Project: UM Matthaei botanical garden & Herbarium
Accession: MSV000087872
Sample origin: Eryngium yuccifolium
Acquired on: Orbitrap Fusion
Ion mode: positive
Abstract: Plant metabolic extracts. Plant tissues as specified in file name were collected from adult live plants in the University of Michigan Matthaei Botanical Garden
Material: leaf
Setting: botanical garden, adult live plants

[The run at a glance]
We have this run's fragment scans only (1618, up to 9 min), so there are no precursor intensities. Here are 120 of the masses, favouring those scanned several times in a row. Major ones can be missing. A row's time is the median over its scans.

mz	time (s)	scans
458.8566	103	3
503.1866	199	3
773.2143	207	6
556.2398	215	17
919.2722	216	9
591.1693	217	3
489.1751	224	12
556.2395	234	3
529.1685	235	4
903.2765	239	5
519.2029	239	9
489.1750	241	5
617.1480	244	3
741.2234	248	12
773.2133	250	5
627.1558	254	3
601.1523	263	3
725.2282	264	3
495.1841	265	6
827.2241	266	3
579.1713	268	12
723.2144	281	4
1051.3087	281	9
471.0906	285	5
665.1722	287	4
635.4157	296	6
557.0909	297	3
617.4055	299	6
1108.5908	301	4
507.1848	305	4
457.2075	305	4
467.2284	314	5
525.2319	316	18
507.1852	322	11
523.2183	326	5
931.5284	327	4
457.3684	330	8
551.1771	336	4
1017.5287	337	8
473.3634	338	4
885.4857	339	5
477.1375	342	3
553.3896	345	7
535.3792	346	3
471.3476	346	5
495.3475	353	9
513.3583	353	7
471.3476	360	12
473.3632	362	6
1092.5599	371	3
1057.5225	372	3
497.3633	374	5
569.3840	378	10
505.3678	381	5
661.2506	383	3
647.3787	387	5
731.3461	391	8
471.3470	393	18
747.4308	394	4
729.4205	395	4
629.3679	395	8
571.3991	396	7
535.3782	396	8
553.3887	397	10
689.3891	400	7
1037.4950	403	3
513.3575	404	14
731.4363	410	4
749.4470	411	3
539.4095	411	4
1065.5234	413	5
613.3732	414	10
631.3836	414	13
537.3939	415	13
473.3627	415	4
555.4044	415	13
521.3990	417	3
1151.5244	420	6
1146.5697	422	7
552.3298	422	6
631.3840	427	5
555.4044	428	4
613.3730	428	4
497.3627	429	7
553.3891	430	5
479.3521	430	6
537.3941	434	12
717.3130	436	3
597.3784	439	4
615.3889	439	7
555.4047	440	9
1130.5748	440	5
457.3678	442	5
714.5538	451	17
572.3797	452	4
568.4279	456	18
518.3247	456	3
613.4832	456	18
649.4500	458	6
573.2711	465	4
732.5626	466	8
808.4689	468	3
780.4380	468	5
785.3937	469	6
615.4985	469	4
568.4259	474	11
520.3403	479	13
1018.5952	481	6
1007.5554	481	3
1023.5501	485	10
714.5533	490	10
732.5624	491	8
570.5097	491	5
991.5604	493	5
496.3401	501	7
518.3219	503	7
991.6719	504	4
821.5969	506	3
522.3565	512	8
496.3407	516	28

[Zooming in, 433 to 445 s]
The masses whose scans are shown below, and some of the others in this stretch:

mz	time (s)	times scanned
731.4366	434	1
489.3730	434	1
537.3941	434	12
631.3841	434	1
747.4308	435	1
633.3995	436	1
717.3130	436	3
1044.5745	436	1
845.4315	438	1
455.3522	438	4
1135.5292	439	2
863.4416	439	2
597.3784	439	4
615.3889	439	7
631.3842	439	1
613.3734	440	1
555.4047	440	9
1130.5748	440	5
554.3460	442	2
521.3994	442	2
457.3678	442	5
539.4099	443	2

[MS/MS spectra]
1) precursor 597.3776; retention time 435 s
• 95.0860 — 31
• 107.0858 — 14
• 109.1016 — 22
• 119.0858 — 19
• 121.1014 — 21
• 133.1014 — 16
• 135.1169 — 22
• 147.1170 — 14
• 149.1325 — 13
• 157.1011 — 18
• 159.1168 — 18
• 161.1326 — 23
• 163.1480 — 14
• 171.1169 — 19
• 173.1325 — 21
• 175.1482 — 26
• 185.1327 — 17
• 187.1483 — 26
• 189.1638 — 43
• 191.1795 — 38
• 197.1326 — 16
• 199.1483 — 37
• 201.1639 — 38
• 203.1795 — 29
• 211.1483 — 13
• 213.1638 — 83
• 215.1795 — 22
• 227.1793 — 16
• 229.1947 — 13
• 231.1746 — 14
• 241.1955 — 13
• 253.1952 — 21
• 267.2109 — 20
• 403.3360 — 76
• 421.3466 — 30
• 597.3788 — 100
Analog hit: a known compound | CC(=O)OCC1(C)C(OC(C)=O)CCC2(C)CC3CCC4=C(CC(=O)C5C4(C)CCC(OC(C)=O)C5(C)C)CC3(C)CC21 | [M+H]+ | delta -2.0157 | -H2. Ion C36H53O7+, neutral C36H52O7. Reads as two fewer hydrogens (one more ring or double bond). The link is tentative.

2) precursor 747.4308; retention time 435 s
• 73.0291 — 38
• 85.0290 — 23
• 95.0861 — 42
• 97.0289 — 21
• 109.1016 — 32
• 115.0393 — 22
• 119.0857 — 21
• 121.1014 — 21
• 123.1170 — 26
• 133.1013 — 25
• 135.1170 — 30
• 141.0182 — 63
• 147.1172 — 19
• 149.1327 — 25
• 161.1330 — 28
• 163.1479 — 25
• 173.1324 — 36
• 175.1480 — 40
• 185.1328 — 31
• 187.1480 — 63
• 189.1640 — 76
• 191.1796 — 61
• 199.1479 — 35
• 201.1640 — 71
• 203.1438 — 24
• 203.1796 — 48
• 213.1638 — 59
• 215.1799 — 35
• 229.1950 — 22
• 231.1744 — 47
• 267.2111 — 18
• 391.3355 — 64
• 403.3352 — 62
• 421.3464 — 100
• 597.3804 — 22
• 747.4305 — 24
Tentative composition C41H63O12+.

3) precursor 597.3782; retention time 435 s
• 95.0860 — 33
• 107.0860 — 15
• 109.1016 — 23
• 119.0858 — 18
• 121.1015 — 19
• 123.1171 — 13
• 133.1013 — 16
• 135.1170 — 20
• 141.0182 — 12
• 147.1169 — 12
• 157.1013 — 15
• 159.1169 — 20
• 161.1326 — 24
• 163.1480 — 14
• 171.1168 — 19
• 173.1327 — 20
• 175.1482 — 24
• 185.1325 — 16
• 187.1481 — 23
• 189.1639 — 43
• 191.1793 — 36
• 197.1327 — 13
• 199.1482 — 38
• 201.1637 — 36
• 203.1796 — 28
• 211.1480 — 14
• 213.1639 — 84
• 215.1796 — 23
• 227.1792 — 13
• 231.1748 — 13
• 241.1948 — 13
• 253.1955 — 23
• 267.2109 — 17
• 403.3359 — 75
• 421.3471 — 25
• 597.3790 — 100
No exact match. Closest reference: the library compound, CC(=O)OCC1(C)C(OC(C)=O)CCC2(C)CC3CCC4=C(CC(=O)C5C4(C)CCC(OC(C)=O)C5(C)C)CC3(C)CC21 ([M+H]+ 599.3942), shifted by -2.0157 (-H2). So [M+H]+ of C36H52O7. Most simply two fewer hydrogens (one more ring or double bond), position undetermined. The link is tentative.

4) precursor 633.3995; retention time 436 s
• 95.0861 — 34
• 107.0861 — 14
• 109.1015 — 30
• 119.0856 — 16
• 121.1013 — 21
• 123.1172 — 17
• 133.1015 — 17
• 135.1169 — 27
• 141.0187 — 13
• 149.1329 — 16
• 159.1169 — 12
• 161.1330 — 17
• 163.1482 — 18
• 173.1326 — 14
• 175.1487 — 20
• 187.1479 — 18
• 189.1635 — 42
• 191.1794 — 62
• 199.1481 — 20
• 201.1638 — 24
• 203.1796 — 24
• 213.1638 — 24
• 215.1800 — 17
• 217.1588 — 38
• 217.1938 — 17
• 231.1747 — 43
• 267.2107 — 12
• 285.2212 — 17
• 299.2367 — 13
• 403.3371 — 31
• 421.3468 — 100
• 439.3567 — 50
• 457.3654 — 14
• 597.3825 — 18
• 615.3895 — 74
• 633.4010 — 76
Composition C36H57O9+; not identified further.

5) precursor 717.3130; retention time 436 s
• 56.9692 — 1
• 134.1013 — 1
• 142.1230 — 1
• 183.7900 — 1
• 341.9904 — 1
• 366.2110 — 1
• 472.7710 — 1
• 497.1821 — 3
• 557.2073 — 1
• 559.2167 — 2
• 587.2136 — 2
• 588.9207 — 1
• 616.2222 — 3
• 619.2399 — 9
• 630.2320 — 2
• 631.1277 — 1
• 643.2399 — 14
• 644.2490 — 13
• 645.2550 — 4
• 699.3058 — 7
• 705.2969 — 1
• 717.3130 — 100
Fragments with one fitting formula: 142.1230 C8H16NO+. Tentative formulas, best first: C38H45N4O10+, score 0.13.

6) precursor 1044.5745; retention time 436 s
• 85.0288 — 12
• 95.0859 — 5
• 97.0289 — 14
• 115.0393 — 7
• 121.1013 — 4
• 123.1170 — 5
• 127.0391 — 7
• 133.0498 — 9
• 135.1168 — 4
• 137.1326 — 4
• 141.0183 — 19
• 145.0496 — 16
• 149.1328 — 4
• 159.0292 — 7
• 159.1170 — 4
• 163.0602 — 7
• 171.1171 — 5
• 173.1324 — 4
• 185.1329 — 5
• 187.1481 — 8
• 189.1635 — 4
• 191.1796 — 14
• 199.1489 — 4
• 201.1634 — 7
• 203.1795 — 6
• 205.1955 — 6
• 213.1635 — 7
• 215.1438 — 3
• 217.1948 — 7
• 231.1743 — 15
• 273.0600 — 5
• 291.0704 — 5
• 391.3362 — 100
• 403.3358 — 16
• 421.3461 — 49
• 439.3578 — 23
Ion C52H86NO20+, likely [M+NH4]+ of C52H82O20; structure open. Class: Prenol lipids.
Possible structures for C52H82O20 [M+NH4]+ (probability): CC=C(C)C(=O)OC1CC(C)(C)CC2C3=CCC4C5(C)CCC(OC6OC(C(=O)O)C(O)C(OC7OC(CO)C(O)C(O)C7O)C6O)C(C)(C)C5CCC4(C)C3(C)CC(O)C12COC1OCC(O)C(O)C1O, p=14%; not listed, p=86%

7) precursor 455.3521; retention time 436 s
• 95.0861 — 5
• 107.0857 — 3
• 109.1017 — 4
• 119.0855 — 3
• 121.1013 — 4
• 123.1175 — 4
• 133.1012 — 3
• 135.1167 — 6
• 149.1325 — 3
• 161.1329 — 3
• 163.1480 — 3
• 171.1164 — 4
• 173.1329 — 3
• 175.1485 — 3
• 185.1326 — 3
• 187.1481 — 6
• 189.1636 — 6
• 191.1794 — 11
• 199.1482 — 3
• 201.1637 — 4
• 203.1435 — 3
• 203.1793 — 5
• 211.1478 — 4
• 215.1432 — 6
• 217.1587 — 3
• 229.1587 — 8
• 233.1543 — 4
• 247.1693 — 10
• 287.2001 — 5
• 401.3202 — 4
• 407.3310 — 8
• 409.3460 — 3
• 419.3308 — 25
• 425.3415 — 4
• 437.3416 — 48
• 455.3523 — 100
Composition C30H47O3+; not identified further. Class: Prenol lipids. Possibly formed in the source.

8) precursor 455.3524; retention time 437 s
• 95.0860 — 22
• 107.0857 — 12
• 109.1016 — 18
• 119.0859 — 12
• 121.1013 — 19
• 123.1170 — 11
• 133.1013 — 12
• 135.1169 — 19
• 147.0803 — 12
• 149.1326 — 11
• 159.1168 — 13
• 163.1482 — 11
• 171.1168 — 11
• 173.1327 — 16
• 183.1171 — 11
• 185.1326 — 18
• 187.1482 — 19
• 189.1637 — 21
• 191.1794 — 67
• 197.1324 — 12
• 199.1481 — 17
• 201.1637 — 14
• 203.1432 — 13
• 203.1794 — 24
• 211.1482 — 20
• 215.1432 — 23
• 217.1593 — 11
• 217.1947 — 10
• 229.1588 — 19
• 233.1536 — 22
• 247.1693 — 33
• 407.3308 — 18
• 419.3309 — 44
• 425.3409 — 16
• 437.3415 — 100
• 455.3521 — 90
Composition C30H47O3+; not identified further. Class: Prenol lipids. Possibly formed in the source.

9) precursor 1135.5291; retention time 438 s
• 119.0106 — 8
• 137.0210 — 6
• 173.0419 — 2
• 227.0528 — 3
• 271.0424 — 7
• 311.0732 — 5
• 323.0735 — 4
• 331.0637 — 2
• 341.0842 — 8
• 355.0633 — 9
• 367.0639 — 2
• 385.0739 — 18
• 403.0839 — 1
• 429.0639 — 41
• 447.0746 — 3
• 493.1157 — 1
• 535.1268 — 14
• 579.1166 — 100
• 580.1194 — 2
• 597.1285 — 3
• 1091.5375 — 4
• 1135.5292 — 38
Tentative composition C55H84NaO23+. Another ion of the same compound would help confirm this. Much of the strong signal is not assigned to this ion.

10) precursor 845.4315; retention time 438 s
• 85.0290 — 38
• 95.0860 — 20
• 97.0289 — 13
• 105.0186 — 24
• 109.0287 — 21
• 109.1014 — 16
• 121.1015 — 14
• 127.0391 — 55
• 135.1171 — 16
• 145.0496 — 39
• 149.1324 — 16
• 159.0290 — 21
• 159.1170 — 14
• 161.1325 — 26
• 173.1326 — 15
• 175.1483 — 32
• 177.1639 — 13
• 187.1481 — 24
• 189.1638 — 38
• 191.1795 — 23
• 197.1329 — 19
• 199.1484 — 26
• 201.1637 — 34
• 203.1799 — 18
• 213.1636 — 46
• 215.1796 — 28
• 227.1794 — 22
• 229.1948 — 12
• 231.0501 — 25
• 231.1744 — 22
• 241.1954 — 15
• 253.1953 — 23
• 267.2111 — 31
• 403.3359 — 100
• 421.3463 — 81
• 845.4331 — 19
Fragments with one fitting formula: 161.1325 C12H17+, 127.0391 C6H7O3+, 109.0287 C6H5O2+, 105.0186 C3H5O4+, 85.0290 C4H5O2+.

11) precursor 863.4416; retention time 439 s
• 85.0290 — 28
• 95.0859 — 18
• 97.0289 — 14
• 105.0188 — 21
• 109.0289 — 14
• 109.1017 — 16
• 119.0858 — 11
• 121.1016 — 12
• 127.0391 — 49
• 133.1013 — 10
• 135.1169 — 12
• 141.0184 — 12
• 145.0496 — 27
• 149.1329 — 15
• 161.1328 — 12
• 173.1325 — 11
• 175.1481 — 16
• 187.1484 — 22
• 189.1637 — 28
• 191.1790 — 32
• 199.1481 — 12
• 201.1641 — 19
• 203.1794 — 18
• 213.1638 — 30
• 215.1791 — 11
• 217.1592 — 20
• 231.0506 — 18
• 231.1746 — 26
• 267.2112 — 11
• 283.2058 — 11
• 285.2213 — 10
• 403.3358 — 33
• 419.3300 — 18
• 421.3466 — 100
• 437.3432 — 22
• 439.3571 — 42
Fragments with one fitting formula: 127.0391 C6H7O3+, 109.1017 C8H13+, 105.0188 C3H5O4+, 95.0859 C7H11+, 85.0290 C4H5O2+.

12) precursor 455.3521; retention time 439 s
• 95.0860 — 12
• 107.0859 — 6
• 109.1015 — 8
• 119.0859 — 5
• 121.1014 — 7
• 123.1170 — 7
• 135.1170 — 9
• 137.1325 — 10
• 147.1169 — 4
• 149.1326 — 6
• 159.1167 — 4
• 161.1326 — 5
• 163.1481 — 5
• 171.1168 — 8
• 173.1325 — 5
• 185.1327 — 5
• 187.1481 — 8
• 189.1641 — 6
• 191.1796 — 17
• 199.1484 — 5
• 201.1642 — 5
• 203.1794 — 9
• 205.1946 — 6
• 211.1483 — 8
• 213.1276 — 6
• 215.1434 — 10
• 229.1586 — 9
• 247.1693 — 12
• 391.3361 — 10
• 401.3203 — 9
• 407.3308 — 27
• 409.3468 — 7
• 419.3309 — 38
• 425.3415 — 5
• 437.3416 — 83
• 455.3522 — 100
Composition C30H47O3+; not identified further. Possibly formed in the source.

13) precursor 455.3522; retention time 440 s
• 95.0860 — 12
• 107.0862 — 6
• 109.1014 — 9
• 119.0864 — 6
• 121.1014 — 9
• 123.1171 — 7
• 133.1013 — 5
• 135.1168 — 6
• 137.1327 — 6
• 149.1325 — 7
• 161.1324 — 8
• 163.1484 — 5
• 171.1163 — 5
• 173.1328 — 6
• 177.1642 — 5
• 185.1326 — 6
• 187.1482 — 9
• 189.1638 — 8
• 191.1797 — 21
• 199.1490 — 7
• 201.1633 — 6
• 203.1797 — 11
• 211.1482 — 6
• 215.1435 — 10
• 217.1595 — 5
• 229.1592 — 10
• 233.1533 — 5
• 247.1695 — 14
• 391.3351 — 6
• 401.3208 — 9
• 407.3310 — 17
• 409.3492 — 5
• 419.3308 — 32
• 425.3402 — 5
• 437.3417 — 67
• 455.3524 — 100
Composition C30H47O3+; not identified further. Class: Prenol lipids. Possibly formed in the source.

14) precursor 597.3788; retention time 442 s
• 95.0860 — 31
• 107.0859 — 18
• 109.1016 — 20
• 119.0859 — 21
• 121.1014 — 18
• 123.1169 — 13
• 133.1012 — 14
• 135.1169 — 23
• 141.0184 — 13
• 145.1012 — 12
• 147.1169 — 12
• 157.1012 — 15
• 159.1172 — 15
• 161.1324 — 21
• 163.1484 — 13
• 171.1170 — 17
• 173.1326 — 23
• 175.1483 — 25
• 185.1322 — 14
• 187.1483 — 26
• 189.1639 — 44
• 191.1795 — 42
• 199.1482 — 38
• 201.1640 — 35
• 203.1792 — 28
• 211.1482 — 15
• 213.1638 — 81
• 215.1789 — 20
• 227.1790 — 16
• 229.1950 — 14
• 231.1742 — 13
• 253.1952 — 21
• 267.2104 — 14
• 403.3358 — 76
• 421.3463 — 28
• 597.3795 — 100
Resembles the [M+H]+ spectrum of a known compound (CC(=O)OCC1(C)C(OC(C)=O)CCC2(C)CC3CCC4=C(CC(=O)C5C4(C)CCC(OC(C)=O)C5(C)C)CC3(C)CC21, m/z 599.3942); the precursor differs by -H2. That gives C36H52O7 ([M+H]+). The scaffold is a hypothesis.

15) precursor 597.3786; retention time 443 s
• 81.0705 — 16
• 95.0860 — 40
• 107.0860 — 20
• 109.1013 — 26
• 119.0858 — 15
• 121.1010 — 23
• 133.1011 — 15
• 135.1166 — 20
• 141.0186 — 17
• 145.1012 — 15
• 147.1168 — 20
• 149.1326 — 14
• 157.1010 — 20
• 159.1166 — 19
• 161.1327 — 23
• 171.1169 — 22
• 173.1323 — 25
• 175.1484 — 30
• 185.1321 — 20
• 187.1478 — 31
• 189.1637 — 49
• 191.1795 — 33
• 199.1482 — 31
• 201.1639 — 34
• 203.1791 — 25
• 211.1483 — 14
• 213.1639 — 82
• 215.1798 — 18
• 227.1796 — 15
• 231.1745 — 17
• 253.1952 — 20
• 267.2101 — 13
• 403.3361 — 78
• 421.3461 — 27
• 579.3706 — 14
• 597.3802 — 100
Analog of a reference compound (CC(=O)OCC1(C)C(OC(C)=O)CCC2(C)CC3CCC4=C(CC(=O)C5C4(C)CCC(OC(C)=O)C5(C)C)CC3(C)CC21); mass difference -2.0157, -H2. Ion C36H53O7+, neutral C36H52O7. Suggests two fewer hydrogens (one more ring or double bond). The scaffold is a hypothesis.

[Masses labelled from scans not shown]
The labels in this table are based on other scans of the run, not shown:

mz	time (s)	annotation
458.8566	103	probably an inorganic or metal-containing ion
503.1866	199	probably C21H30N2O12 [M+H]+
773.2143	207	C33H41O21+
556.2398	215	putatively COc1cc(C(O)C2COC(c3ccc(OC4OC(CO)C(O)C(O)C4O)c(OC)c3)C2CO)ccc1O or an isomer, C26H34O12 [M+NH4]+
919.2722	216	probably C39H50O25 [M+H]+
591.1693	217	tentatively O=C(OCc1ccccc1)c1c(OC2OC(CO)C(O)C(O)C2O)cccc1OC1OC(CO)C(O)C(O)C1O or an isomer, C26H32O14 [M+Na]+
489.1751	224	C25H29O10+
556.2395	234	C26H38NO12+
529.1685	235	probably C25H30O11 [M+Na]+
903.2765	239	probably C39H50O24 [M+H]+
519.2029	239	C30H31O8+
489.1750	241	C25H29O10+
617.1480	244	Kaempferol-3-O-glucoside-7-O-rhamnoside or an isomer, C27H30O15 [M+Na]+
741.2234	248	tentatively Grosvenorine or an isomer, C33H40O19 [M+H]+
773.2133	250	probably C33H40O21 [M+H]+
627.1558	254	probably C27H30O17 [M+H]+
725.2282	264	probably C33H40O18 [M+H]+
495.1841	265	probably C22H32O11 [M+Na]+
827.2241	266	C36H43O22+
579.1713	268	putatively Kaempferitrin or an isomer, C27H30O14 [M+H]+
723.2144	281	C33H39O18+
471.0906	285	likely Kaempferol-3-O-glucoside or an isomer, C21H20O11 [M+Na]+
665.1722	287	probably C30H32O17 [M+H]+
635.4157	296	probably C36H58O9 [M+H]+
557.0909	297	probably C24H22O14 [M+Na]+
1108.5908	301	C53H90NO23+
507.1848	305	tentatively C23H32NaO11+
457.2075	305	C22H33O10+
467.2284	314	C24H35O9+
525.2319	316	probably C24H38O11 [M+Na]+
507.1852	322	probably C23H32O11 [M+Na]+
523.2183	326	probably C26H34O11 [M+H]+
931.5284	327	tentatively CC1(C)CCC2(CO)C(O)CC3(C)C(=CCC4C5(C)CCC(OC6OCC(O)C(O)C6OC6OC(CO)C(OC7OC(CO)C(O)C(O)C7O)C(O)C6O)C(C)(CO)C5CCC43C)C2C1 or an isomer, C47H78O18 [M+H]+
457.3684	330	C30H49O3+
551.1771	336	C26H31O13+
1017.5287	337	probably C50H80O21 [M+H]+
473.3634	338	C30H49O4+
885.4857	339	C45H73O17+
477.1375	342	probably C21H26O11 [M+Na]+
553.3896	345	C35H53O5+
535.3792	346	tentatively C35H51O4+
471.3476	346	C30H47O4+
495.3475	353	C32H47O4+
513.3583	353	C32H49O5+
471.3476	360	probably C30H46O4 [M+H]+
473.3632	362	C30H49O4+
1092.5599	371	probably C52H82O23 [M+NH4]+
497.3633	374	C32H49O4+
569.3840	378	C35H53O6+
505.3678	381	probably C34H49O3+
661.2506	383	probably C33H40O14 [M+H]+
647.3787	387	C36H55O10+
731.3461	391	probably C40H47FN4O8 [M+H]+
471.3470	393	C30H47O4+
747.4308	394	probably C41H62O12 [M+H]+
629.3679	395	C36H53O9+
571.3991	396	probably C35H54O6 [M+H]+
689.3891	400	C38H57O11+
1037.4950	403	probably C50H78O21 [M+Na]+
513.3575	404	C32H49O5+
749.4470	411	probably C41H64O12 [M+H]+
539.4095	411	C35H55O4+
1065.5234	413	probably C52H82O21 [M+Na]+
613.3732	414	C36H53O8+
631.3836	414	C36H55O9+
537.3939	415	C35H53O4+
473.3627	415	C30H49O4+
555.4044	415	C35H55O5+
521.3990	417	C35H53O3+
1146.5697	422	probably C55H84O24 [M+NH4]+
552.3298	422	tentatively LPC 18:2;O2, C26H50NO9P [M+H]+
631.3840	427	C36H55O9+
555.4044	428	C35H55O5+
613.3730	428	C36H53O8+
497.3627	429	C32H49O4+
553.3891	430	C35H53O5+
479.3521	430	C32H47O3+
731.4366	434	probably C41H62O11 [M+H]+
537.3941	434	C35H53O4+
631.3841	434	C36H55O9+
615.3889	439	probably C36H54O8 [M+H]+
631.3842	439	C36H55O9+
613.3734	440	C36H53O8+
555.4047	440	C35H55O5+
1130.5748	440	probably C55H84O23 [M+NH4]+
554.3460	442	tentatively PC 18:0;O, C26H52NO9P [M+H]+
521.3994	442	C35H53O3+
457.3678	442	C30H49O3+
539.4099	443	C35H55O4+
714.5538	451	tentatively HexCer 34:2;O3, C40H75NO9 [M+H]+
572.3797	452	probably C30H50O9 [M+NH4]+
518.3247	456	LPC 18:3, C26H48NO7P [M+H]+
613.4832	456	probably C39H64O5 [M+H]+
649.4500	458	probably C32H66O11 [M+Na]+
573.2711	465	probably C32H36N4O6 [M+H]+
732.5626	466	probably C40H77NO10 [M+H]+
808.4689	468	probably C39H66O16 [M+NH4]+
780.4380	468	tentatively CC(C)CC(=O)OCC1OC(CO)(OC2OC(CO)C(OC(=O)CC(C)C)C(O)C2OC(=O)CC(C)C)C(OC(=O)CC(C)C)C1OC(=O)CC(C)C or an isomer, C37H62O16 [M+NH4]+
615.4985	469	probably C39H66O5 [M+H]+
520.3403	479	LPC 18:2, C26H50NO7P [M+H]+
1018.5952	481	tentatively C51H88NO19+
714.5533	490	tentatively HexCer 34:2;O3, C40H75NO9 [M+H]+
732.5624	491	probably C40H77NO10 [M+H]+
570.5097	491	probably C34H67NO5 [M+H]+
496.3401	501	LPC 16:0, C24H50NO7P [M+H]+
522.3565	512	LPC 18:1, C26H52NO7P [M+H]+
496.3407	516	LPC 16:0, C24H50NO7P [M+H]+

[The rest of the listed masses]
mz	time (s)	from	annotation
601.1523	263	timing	probably [M+Na]+ of the molecule that gives 579.1713 (putatively Kaempferitrin or an isomer)
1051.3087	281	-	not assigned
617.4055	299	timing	probably [M+H-H2O]+ of the molecule that gives 635.4157 (C36H58O9)
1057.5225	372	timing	probably [M+H-H2O]+ of the molecule that gives 1092.5599 (C52H82O23)
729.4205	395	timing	probably [M+H-H2O]+ of the molecule that gives 747.4308 (C41H62O12)
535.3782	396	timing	probably [M+H-2H2O]+ of the molecule that gives 571.3991 (C35H54O6)
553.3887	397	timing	probably [M+H-H2O]+ of the molecule that gives 571.3991 (C35H54O6)
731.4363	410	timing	probably [M+H-H2O]+ of the molecule that gives 749.4470 (C41H64O12)
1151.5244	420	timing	probably [M+Na]+ of the molecule that gives 1146.5697 (C55H84O24)
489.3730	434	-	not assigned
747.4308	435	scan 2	tentatively C41H63O12+
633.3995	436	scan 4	C36H57O9+
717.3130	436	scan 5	not assigned
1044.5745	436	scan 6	probably C52H82O20 [M+NH4]+
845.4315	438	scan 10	not assigned
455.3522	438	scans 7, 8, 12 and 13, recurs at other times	C30H47O3+ (perhaps background, or a peak's tail)
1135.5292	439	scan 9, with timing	probably [M+Na]+ of the molecule that gives 1130.5748 (C55H84O23)
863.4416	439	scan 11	not assigned
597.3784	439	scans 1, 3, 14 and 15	probably C36H52O7 [M+H]+
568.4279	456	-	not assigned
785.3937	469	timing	probably [M+Na]+ of the molecule that gives 780.4380 (C37H62O16)
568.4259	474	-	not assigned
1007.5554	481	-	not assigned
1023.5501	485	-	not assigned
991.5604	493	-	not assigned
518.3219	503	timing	probably [M+Na]+ of the molecule that gives 496.3401 (LPC 16:0)
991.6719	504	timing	probably [2M+H]+ of the molecule that gives 496.3401 (LPC 16:0)
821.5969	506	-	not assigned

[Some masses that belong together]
- At 268 s, 2 masses probably come from one molecule, putatively Kaempferitrin or an isomer (C27H30O14): 579.1713 [M+H]+ and 601.1523 [M+Na]+.
- At 296 s, 2 masses probably come from one molecule, C36H58O9: 635.4157 [M+H]+ and 617.4055 [M+H-H2O]+.
- At 371 s, 2 masses probably come from one molecule, C52H82O23: 1092.5599 [M+NH4]+ and 1057.5225 [M+H-H2O]+.
- At 394 s, 2 masses probably come from one molecule, C41H62O12: 747.4308 [M+H]+ and 729.4205 [M+H-H2O]+.
- At 396 s, 3 masses probably come from one molecule, C35H54O6: 571.3991 [M+H]+, 553.3887 [M+H-H2O]+ and 535.3782 [M+H-2H2O]+.
- At 411 s, 2 masses probably come from one molecule, C41H64O12: 749.4470 [M+H]+ and 731.4363 [M+H-H2O]+.
- At 422 s, 2 masses probably come from one molecule, C55H84O24: 1146.5697 [M+NH4]+ and 1151.5244 [M+Na]+.
- At 440 s, 2 masses probably come from one molecule, C55H84O23: 1130.5748 [M+NH4]+ and 1135.5292 [M+Na]+.
- At 468 s, 2 masses probably come from one molecule, tentatively CC(C)CC(=O)OCC1OC(CO)(OC2OC(CO)C(OC(=O)CC(C)C)C(O)C2OC(=O)CC(C)C)C(OC(=O)CC(C)C)C1OC(=O)CC(C)C or an isomer (C37H62O16): 780.4380 [M+NH4]+ and 785.3937 [M+Na]+.
- At 501 s, 3 masses probably come from one molecule, LPC 16:0 (C24H50NO7P): 496.3401 [M+H]+, 518.3219 [M+Na]+ and 991.6719 [2M+H]+.